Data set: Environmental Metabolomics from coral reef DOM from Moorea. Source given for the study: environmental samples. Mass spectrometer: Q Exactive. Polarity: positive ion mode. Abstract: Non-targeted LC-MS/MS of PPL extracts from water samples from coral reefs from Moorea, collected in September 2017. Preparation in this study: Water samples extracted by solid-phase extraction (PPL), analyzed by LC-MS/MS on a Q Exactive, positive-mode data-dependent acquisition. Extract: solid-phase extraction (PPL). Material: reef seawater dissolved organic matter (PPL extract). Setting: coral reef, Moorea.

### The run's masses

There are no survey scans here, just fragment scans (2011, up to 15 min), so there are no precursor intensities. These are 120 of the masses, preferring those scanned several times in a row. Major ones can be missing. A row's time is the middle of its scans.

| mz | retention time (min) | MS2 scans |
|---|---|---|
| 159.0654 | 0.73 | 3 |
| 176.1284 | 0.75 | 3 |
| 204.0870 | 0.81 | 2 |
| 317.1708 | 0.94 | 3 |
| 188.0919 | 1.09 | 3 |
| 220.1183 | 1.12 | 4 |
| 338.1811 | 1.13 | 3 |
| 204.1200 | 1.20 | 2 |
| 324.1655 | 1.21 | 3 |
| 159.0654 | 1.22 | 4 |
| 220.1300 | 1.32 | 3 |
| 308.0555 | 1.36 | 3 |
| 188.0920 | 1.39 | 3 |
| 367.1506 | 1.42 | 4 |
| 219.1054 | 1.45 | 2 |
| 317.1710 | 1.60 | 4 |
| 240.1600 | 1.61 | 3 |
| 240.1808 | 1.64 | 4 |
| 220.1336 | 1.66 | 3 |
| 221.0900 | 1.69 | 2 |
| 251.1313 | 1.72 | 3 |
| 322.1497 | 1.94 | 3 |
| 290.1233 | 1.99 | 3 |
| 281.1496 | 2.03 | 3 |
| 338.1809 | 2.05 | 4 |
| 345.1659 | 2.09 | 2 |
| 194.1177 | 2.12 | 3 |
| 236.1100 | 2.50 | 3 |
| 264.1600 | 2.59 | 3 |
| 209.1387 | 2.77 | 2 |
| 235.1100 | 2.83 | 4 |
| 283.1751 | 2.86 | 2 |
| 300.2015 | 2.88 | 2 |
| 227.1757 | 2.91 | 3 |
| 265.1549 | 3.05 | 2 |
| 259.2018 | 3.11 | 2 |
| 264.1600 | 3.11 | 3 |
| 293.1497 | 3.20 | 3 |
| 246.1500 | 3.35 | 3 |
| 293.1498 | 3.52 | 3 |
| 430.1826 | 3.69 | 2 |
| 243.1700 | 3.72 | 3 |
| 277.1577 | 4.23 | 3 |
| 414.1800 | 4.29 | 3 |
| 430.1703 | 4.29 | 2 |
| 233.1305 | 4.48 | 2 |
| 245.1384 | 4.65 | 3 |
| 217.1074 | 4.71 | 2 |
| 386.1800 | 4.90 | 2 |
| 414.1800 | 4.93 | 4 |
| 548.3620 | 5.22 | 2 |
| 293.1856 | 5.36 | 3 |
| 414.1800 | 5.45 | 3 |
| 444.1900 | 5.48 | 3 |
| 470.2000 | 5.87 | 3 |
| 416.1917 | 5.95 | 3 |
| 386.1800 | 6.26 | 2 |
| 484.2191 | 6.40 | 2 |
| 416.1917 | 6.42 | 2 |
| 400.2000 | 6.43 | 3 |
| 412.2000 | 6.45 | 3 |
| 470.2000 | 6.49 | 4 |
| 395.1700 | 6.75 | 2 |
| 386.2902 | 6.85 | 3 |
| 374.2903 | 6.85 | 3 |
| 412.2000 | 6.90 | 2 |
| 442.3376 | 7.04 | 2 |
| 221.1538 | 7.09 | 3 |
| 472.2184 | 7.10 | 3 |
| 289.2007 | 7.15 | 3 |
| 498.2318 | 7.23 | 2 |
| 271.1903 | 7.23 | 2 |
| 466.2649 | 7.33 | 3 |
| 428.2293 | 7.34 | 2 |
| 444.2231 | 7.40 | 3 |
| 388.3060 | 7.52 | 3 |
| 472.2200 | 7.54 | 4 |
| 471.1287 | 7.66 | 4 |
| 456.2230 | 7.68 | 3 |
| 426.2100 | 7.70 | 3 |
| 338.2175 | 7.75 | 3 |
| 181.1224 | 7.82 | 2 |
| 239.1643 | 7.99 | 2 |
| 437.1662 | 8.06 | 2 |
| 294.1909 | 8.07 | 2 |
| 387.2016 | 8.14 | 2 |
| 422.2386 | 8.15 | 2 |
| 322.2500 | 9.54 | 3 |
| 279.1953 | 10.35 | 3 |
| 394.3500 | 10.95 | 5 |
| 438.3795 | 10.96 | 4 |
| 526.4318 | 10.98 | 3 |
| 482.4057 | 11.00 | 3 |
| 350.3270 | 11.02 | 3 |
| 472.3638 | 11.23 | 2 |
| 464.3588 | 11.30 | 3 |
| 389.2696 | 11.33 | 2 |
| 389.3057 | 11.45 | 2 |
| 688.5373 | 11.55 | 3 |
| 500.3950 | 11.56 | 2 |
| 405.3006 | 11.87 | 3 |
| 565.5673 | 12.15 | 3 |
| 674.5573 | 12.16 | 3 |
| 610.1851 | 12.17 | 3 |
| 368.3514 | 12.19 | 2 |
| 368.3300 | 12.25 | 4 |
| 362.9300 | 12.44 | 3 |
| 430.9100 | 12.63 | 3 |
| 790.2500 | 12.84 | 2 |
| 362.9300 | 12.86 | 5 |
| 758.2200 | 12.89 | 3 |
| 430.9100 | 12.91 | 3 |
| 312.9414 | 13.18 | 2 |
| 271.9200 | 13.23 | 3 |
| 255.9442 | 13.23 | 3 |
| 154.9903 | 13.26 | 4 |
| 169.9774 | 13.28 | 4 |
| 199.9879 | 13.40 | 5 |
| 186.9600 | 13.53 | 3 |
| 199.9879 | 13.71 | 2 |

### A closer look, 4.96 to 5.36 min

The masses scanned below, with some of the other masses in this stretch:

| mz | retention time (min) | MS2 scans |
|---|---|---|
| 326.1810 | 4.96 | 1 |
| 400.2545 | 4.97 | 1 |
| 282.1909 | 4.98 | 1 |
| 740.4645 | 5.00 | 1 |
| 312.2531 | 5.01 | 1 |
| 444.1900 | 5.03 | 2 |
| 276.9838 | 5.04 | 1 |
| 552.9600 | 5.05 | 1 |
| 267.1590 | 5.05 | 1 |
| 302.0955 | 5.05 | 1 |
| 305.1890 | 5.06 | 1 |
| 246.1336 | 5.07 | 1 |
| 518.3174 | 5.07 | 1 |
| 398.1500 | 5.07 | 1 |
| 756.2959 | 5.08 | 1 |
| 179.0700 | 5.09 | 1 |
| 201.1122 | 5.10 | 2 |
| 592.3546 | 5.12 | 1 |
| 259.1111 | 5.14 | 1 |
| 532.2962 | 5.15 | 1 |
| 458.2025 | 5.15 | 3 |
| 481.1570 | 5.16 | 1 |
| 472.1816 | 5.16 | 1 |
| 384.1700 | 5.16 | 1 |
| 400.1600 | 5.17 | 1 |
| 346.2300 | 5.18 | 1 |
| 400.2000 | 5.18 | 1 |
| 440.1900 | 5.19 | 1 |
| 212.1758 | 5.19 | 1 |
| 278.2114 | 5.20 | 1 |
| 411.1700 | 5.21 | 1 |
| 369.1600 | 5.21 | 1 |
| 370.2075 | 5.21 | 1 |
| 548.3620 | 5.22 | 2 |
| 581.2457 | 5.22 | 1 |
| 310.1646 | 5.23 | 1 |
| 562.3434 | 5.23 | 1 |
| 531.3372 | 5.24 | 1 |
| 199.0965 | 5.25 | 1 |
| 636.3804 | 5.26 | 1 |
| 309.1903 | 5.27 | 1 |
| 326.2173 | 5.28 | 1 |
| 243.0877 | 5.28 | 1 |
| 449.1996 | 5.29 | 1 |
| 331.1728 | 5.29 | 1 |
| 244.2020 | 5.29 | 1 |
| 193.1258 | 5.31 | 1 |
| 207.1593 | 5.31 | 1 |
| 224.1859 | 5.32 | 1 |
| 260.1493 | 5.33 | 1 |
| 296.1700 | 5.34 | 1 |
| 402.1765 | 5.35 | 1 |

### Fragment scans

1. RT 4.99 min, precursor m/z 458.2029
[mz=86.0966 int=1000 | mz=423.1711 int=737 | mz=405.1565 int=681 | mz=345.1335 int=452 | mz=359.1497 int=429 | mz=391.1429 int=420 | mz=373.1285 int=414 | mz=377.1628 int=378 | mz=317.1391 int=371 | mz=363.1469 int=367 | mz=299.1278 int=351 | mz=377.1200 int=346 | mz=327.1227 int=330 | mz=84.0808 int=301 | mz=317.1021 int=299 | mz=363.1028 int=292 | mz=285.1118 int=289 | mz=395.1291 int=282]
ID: Composition C21H32NO10+; not identified further. A better scan would help confirm this.

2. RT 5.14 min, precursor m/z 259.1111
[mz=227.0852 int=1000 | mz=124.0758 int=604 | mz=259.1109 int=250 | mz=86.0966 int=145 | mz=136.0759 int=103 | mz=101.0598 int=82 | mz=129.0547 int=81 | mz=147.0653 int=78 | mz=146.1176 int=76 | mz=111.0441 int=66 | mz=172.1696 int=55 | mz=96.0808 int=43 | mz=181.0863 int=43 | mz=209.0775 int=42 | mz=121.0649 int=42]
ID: [M+H]+ of C11H18N2O3S; probably COC(=O)CCCCC1SCC2NC(=O)NC21 or a near isomer. Class: Biotin and derivatives.
Peak assignments: m/z 86.0966 C5H12N+ (loss of C6H7NO3S); m/z 96.0808 C6H10N+ (loss of C5H9NO3S); m/z 101.0598 C5H9O2+ (loss of C6H10N2OS); m/z 111.0441 C6H7O2+ (loss of C5H12N2OS); m/z 121.0649 C8H9O+ (loss of C3H10N2O2S); m/z 124.0758 C7H10NO+ (loss of C4H9NO2S); m/z 129.0547 C6H9O3+ (loss of C5H10N2S); m/z 136.0759 C8H10NO+ (loss of C3H9NO2S); m/z 146.1176 C7H16NO2+ (loss of C4H3NOS); m/z 181.0863 C10H13O3+ (loss of CH6N2S); m/z 227.0852 C10H15N2O2S+ (loss of CH4O); m/z 259.1109 C11H19N2O3S+ precursor
Candidates for C11H18N2O3S [M+H]+, with the chance of each: COC(=O)CCCCC1SCC2NC(=O)NC21 (18%); other (82%)

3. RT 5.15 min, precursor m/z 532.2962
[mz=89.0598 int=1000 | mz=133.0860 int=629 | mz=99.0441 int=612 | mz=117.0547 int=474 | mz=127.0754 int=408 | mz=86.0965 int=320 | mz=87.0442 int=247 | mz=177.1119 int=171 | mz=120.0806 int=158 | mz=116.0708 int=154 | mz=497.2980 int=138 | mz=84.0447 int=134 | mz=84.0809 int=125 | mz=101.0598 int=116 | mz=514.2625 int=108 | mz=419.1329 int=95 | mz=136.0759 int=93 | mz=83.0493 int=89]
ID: Composition C22H46NO13+; not identified further. Class: Carboxylic acids and derivatives. A better scan would help confirm this.
Peak assignments: m/z 83.0493 C5H7O+; m/z 87.0442 C4H7O2+; m/z 89.0598 C4H9O2+; m/z 99.0441 C5H7O2+; m/z 101.0598 C5H9O2+; m/z 117.0547 C5H9O3+; m/z 127.0754 C7H11O2+; m/z 133.0860 C6H13O3+; m/z 177.1119 C8H17O4+

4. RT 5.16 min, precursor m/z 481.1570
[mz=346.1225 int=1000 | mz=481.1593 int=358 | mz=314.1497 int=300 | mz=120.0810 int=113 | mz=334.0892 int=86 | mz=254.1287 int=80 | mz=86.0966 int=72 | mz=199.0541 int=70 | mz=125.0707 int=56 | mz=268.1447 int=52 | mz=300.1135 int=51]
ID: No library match. No confident formula. Small ions: 125.0707 C6H9N2O+, 120.0810 C8H10N+, 86.0966 C5H12N+.

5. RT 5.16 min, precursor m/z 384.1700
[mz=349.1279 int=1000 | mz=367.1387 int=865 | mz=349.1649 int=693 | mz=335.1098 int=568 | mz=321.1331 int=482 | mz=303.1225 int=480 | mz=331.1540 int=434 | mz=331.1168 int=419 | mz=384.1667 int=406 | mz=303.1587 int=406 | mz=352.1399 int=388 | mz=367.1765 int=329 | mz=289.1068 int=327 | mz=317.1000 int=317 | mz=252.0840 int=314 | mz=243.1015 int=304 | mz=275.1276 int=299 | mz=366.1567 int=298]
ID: Likely metal adduct ion.

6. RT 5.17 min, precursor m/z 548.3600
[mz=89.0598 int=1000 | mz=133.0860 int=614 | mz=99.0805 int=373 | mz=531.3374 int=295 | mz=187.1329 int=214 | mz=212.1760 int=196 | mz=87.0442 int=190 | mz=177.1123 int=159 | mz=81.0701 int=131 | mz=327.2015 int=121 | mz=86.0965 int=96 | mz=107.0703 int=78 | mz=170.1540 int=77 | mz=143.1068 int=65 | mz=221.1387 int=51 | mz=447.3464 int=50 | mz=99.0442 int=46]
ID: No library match. Candidate ion formulas, none certain: C31H50NO7+, score 0.23. Small ions: 170.1540 C10H20NO+, 143.1068 C8H15O2+, 133.0860 C6H13O3+, 107.0703 C4H11O3+, 99.0805 C6H11O+, 89.0598 C4H9O2+, 87.0442 C4H7O2+, 86.0965 C5H12N+, 81.0701 C6H9+. Possible markers: 133.0860 (polyethylene glycol unit), 89.0598 (polyethylene glycol unit).

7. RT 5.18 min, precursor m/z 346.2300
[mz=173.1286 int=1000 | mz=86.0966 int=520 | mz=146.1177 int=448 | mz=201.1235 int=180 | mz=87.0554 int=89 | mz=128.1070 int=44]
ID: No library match. No confident formula. Small ions: 146.1177 C7H16NO2+, 87.0554 C3H7N2O+, 86.0966 C5H12N+. Possible markers: 86.0966 (leucine or isoleucine immonium).

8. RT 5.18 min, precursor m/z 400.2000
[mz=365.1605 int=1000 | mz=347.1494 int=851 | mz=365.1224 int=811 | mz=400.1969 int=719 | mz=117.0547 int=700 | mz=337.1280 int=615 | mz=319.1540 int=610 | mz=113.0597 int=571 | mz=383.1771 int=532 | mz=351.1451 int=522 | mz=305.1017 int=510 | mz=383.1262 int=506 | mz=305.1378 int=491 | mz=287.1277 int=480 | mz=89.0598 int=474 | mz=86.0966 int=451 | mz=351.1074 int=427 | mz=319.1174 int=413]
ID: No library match. No confident formula. Small ions: 117.0547 C5H9O3+, 113.0597 C6H9O2+, 89.0598 C4H9O2+, 86.0966 C5H12N+. Possible markers: 89.0598 (polyethylene glycol unit), 86.0966 (leucine or isoleucine immonium).

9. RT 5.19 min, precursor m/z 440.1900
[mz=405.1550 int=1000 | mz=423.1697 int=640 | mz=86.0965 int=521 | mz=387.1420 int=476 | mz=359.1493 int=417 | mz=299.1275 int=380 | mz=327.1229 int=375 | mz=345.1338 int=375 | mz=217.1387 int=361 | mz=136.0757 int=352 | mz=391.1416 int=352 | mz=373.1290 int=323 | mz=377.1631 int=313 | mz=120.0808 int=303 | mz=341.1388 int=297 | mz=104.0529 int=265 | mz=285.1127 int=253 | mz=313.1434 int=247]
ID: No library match. No confident formula. Small ions: 136.0757 C8H10NO+, 120.0808 C8H10N+, 86.0965 C5H12N+. Possible markers: 136.0757 (tyrosine immonium), 120.0808 (phenylalanine immonium), 86.0965 (leucine or isoleucine immonium).

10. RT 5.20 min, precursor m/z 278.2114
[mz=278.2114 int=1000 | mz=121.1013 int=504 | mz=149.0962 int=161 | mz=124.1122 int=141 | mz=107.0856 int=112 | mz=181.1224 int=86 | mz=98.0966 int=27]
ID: Composition C17H28NO2+; not identified further.
Peak assignments: m/z 98.0966 C6H12N+ (loss of C11H16O2); m/z 107.0856 C8H11+ (loss of C9H17NO2); m/z 121.1013 C9H13+ (loss of C8H15NO2); m/z 124.1122 C8H14N+ (loss of C9H14O2); m/z 149.0962 C10H13O+ (loss of C7H15NO); m/z 181.1224 C11H17O2+ (loss of C6H11N); m/z 278.2114 C17H28NO2+ precursor

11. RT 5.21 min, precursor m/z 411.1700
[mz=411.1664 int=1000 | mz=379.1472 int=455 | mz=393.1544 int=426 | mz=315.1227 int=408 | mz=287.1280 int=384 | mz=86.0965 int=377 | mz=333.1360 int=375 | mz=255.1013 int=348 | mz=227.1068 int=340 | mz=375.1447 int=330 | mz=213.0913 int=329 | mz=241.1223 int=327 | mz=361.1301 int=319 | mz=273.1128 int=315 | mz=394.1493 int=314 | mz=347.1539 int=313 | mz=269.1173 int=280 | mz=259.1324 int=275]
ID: Reads as calcium adduct ion (CaC16H34NO6Cl+).

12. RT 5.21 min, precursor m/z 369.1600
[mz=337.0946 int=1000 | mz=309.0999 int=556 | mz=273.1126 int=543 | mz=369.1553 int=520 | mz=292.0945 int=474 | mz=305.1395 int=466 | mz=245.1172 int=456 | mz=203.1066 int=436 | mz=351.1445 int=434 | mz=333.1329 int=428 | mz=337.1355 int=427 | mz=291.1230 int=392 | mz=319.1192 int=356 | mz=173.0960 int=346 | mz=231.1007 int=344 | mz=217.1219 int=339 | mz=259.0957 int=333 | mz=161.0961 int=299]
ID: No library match. No confident formula.

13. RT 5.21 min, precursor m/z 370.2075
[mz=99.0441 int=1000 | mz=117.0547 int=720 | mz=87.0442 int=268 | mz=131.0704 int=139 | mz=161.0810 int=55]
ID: Tentatively COC(=O)CCOCCOCCOCCOCCOCCC(=O)O or a related isomer (C15H28O9, [M+NH4]+). Class: Carboxylic acids and derivatives.
Peak assignments: m/z 87.0442 C4H7O2+; m/z 99.0441 C5H7O2+; m/z 117.0547 C5H9O3+; m/z 131.0704 C6H11O3+; m/z 161.0810 C7H13O4+
Candidates for C15H28O9 [M+NH4]+, with the chance of each: COC(=O)CCOCCOCCOCCOCCOCCC(=O)O (36%); COC(=O)CCOCCOCCOCCOCCOCC(=O)OC (16%); other (48%)

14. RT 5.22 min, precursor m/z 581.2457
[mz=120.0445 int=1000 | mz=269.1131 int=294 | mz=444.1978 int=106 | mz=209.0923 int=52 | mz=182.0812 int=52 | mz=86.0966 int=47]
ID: C23H38FN4O12+ fits the precursor's mass; [M+H]+ of C23H37FN4O12. Structure not assigned.
Peak assignments: m/z 86.0966 C5H12N+; m/z 120.0445 C7H6NO+; m/z 182.0812 C9H12NO3+; m/z 209.0923 C10H13N2O3+; m/z 269.1131 C12H17N2O5+; m/z 444.1978 C19H30N3O9+ (loss of C4H8FNO3)

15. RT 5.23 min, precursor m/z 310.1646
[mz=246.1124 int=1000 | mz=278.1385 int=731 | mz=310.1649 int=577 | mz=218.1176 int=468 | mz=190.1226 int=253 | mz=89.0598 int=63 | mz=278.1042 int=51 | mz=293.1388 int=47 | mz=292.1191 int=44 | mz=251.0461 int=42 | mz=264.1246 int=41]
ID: Composition C16H24NO5+; not identified further.
Peak assignments: m/z 89.0598 C4H9O2+; m/z 190.1226 C12H16NO+ (loss of C4H8O4); m/z 218.1176 C13H16NO2+ (loss of C3H8O3); m/z 246.1124 C14H16NO3+; m/z 278.1385 C15H20NO4+ (loss of CH4O); m/z 293.1388 C16H21O5+ (loss of NH3); m/z 310.1649 C16H24NO5+ precursor

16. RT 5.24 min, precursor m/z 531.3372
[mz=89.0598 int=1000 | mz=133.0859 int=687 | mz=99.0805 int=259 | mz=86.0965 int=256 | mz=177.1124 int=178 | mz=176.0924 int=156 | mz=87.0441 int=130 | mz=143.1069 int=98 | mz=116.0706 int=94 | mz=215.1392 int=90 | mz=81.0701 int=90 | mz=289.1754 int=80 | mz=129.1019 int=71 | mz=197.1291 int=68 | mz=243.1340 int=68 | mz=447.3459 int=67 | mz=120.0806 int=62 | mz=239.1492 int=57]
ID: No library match. No confident formula. Small ions: 143.1069 C8H15O2+, 133.0859 C6H13O3+, 129.1019 C6H13N2O+, 120.0806 C8H10N+, 116.0706 C5H10NO2+, 99.0805 C6H11O+, 89.0598 C4H9O2+, 87.0441 C4H7O2+, 86.0965 C5H12N+, 81.0701 C6H9+. Possible markers: 133.0859 (polyethylene glycol unit), 89.0598 (polyethylene glycol unit), 86.0965 (leucine or isoleucine immonium).

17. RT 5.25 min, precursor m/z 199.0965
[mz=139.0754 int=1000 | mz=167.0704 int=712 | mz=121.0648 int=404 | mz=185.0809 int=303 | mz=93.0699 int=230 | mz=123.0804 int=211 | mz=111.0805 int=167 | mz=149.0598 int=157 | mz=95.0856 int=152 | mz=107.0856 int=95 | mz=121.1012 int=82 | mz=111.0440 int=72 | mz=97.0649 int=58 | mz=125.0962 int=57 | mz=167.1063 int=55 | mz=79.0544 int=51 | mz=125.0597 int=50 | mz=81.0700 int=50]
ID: Ion C10H15O4+, likely [M+H]+ of C10H14O4; structure open.
Peak assignments: m/z 79.0544 C6H7+ (loss of C4H8O4); m/z 81.0700 C6H9+ (loss of C4H6O4); m/z 93.0699 C7H9+ (loss of C3H6O4); m/z 95.0856 C7H11+ (loss of C3H4O4); m/z 97.0649 C6H9O+ (loss of C4H6O3); m/z 107.0856 C8H11+ (loss of C2H4O4); m/z 111.0440 C6H7O2+ (loss of C4H8O2); m/z 111.0805 C7H11O+ (loss of C3H4O3); m/z 121.0648 C8H9O+ (loss of C2H6O3); m/z 121.1012 C9H13+ (loss of CH2O4); m/z 123.0804 C8H11O+ (loss of C2H4O3); m/z 125.0597 C7H9O2+ (loss of C3H6O2); m/z 125.0962 C8H13O+ (loss of C2H2O3); m/z 139.0754 C8H11O2+ (loss of C2H4O2); m/z 149.0598 C9H9O2+; m/z 167.0704 C9H11O3+ (loss of CH4O); m/z 185.0809 C9H13O4+ (loss of CH2)

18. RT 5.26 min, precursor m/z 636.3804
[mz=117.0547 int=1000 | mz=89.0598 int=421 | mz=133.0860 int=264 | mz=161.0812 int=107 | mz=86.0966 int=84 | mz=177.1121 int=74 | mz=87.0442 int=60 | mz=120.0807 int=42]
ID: Likely COC(=O)COCCOCCOCCOCCOCCOCCOCCOCCOCCOCCOCCOCCO (C27H54O15, [M+NH4]+). Class: Carboxylic acids and derivatives.
Peak assignments: m/z 87.0442 C4H7O2+; m/z 89.0598 C4H9O2+; m/z 117.0547 C5H9O3+; m/z 133.0860 C6H13O3+; m/z 161.0812 C7H13O4+; m/z 177.1121 C8H17O4+
Candidates for C27H54O15 [M+NH4]+, with the chance of each: COC(=O)COCCOCCOCCOCCOCCOCCOCCOCCOCCOCCOCCOCCO (73%); O=C(O)CCOCCOCCOCCOCCOCCOCCOCCOCCOCCOCCOCCOCCO (6%); other (21%)

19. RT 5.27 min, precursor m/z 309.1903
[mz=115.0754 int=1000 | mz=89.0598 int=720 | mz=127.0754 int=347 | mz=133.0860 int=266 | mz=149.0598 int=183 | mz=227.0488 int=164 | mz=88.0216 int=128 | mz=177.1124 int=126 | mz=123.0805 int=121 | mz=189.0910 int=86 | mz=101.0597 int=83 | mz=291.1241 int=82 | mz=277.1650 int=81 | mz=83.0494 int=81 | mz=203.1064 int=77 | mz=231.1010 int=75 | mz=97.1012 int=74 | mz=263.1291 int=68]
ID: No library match. Candidate ion formulas, none certain: C14H29O7+, score 0.18. Small ions: 133.0860 C6H13O3+, 127.0754 C7H11O2+, 123.0805 C8H11O+, 115.0754 C6H11O2+, 101.0597 C5H9O2+, 97.1012 C7H13+, 89.0598 C4H9O2+, 83.0494 C5H7O+. Possible markers: 133.0860 (polyethylene glycol unit), 89.0598 (polyethylene glycol unit).

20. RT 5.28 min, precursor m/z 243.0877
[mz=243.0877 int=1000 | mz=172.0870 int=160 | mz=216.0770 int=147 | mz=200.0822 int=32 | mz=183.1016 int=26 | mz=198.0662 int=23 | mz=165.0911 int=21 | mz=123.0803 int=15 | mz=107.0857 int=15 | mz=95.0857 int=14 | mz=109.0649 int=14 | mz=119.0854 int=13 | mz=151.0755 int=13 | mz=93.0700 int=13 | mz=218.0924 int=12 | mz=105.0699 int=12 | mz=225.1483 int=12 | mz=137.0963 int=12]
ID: [M+H]+ of C12H10N4O2; probably lumichrome, Cc1cc2nc3[nH]c(=O)[nH]c(=O)c3nc2cc1C or a near isomer.
Peak assignments: m/z 105.0699 C8H9+ (loss of C4H2N4O2); m/z 119.0854 C9H11+ (loss of C3N4O2); m/z 172.0870 C10H10N3+ (loss of C2HNO2); m/z 198.0662 C11H8N3O+ (loss of CH3NO); m/z 200.0822 C11H10N3O+ (loss of HNCO); m/z 216.0770 C11H10N3O2+ (loss of HCN); m/z 243.0877 C12H11N4O2+ precursor

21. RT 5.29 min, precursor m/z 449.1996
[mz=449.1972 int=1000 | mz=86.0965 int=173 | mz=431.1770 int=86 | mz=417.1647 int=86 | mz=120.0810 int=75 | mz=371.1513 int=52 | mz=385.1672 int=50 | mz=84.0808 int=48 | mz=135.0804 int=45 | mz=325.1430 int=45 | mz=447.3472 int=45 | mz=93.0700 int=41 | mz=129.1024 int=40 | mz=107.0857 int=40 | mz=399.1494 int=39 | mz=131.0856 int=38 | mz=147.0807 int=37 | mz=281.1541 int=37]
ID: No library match. No confident formula. Small ions: 135.0804 C9H11O+, 131.0856 C10H11+, 129.1024 C6H13N2O+, 120.0810 C8H10N+, 107.0857 C8H11+, 93.0700 C7H9+, 86.0965 C5H12N+, 84.0808 C5H10N+. Possible markers: 120.0810 (phenylalanine immonium), 86.0965 (leucine or isoleucine immonium), 84.0808 (lysine or pipecolate immonium).

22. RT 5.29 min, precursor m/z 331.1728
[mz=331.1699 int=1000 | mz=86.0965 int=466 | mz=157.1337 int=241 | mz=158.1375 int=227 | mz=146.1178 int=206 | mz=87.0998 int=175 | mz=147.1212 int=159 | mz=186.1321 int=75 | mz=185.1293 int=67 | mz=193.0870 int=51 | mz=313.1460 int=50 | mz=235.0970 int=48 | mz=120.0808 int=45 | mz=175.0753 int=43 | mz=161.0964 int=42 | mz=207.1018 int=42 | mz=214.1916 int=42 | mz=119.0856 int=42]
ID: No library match. No confident formula. Small ions: 157.1337 C8H17N2O+, 146.1178 C7H16NO2+, 120.0808 C8H10N+, 119.0856 C9H11+, 86.0965 C5H12N+. Possible markers: 86.0965 (leucine or isoleucine immonium).

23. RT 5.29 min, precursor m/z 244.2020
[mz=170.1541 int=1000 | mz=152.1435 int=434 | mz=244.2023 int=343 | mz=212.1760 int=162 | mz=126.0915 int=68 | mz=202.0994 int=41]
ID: Composition C12H26N3O2+; not identified further.
Peak assignments: m/z 126.0915 C7H12NO+ (loss of C5H14N2O); m/z 152.1435 C10H18N+ (loss of C2H8N2O2); m/z 170.1541 C10H20NO+ (loss of C2H6N2O); m/z 212.1760 C11H22N3O+ (loss of CH4O); m/z 244.2023 C12H26N3O2+ precursor

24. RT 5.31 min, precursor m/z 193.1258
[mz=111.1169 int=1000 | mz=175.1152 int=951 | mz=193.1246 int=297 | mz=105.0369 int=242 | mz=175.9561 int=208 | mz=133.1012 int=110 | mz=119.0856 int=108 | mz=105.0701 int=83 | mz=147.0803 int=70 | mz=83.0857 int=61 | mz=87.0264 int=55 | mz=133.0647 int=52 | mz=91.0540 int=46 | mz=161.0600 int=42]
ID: Ion C9H21O2S+, likely [M+H]+ of C9H20O2S; structure open.
Peak assignments: m/z 83.0857 C6H11+; m/z 87.0264 C4H7S+; m/z 105.0369 C4H9OS+ (loss of C5H12O); m/z 111.1169 C8H15+; m/z 175.1152 C9H19OS+ (loss of H2O); m/z 193.1246 C9H21O2S+ precursor
Candidates for C9H20O2S [M+H]+, with the chance of each: CCCCCC(O)CC[S+](C)[O-] (in silico) (12%); other (88%)

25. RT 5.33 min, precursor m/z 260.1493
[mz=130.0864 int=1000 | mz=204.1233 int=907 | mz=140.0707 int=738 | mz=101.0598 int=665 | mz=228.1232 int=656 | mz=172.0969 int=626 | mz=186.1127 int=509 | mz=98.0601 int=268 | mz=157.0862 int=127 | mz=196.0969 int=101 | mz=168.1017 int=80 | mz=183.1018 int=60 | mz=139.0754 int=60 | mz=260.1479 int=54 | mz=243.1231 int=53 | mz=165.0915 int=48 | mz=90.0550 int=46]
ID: Composition C12H22NO5+; not identified further.
Peak assignments: m/z 90.0550 C3H8NO2+ (loss of C9H14O3); m/z 98.0601 C5H8NO+ (loss of C7H14O4); m/z 101.0598 C5H9O2+ (loss of C7H13NO3); m/z 130.0864 C6H12NO2+ (loss of C6H10O3); m/z 139.0754 C8H11O2+ (loss of C4H11NO3); m/z 140.0707 C7H10NO2+ (loss of C5H12O3); m/z 157.0862 C8H13O3+ (loss of C4H9NO2); m/z 165.0915 C10H13O2+; m/z 168.1017 C9H14NO2+ (loss of C3H8O3); m/z 172.0969 C8H14NO3+ (loss of C4H8O2); m/z 183.1018 C10H15O3+ (loss of C2H7NO2); m/z 186.1127 C9H16NO3+ (loss of C3H6O2); m/z 196.0969 C10H14NO3+; m/z 204.1233 C9H18NO4+ (loss of C3H4O); m/z 228.1232 C11H18NO4+ (loss of CH4O); m/z 243.1231 C12H19O5+ (loss of NH3); m/z 260.1479 C12H22NO5+ precursor

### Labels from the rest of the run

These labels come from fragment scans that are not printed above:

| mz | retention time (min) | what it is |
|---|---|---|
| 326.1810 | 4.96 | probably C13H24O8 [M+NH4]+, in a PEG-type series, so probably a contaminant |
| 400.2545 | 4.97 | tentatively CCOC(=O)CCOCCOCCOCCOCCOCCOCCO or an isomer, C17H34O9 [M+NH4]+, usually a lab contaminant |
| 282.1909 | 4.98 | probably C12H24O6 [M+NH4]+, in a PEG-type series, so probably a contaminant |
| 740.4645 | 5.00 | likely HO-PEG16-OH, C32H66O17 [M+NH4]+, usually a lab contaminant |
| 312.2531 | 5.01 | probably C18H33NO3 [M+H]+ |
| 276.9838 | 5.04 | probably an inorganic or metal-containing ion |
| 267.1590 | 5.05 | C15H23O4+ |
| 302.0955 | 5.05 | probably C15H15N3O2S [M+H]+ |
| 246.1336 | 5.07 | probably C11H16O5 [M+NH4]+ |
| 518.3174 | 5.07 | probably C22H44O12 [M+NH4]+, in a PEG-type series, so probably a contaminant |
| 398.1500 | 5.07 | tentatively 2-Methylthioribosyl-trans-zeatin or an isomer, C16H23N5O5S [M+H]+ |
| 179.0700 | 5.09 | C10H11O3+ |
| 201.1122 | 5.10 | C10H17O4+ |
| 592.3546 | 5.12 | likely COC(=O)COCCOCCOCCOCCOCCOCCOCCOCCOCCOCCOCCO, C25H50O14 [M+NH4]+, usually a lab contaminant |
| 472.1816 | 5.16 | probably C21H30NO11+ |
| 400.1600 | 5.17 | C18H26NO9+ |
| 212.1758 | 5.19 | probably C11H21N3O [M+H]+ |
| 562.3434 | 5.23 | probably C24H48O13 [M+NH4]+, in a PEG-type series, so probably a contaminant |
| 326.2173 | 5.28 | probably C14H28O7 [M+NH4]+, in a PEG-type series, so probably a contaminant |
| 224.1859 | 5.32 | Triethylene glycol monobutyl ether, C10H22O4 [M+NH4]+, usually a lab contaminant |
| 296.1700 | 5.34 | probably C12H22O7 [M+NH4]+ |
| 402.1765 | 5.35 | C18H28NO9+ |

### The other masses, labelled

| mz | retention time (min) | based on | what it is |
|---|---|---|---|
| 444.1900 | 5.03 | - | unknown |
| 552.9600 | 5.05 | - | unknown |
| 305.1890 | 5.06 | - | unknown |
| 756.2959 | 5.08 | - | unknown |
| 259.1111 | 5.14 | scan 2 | likely COC(=O)CCCCC1SCC2NC(=O)NC21 or an isomer, C11H18N2O3S [M+H]+ |
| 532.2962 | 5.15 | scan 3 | probably C22H46NO13+ |
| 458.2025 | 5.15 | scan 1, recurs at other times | probably C21H32NO10+ (perhaps background, or a peak's tail) |
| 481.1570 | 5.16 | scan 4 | unknown |
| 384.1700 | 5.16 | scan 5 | probably a metal adduct ion |
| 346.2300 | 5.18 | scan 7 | unknown |
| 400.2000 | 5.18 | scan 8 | unknown |
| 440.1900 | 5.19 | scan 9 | unknown |
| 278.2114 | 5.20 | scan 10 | C17H28NO2+ |
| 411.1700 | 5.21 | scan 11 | probably a calcium adduct ion |
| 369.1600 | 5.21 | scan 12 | unknown |
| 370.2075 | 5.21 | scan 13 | tentatively COC(=O)CCOCCOCCOCCOCCOCCC(=O)O or an isomer, C15H28O9 [M+NH4]+, usually a lab contaminant |
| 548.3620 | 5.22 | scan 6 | unknown |
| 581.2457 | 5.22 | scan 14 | probably C23H37FN4O12 [M+H]+ |
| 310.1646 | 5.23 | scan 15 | C16H24NO5+ |
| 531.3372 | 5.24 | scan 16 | unknown |
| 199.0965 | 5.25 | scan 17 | probably C10H14O4 [M+H]+ |
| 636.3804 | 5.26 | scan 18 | likely COC(=O)COCCOCCOCCOCCOCCOCCOCCOCCOCCOCCOCCOCCO, C27H54O15 [M+NH4]+, usually a lab contaminant |
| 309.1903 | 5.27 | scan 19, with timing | probably [M+H]+ of the molecule that gives 326.2173 (C14H28O7), in a PEG-type series, so probably a contaminant |
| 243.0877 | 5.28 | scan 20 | likely lumichrome or an isomer, C12H10N4O2 [M+H]+ |
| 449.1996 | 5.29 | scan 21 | unknown |
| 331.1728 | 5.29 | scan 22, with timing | probably [M+Na]+ of the molecule that gives 326.2173 (C14H28O7), in a PEG-type series, so probably a contaminant |
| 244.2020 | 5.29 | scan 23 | C12H26N3O2+ |
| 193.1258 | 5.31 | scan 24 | probably C9H20O2S [M+H]+ |
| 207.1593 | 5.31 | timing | probably [M+H]+ of the molecule that gives 224.1859 (Triethylene glycol monobutyl ether), usually a lab contaminant |
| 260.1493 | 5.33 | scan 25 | C12H22NO5+ |

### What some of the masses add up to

- At 5.28 min, 3 masses probably come from one molecule, C14H28O7, in a PEG-type series, so probably a contaminant: 326.2173 [M+NH4]+, 309.1903 [M+H]+ and 331.1728 [M+Na]+.
- At 5.32 min, 2 masses probably come from one molecule, Triethylene glycol monobutyl ether (C10H22O4), usually a lab contaminant: 224.1859 [M+NH4]+ and 207.1593 [M+H]+.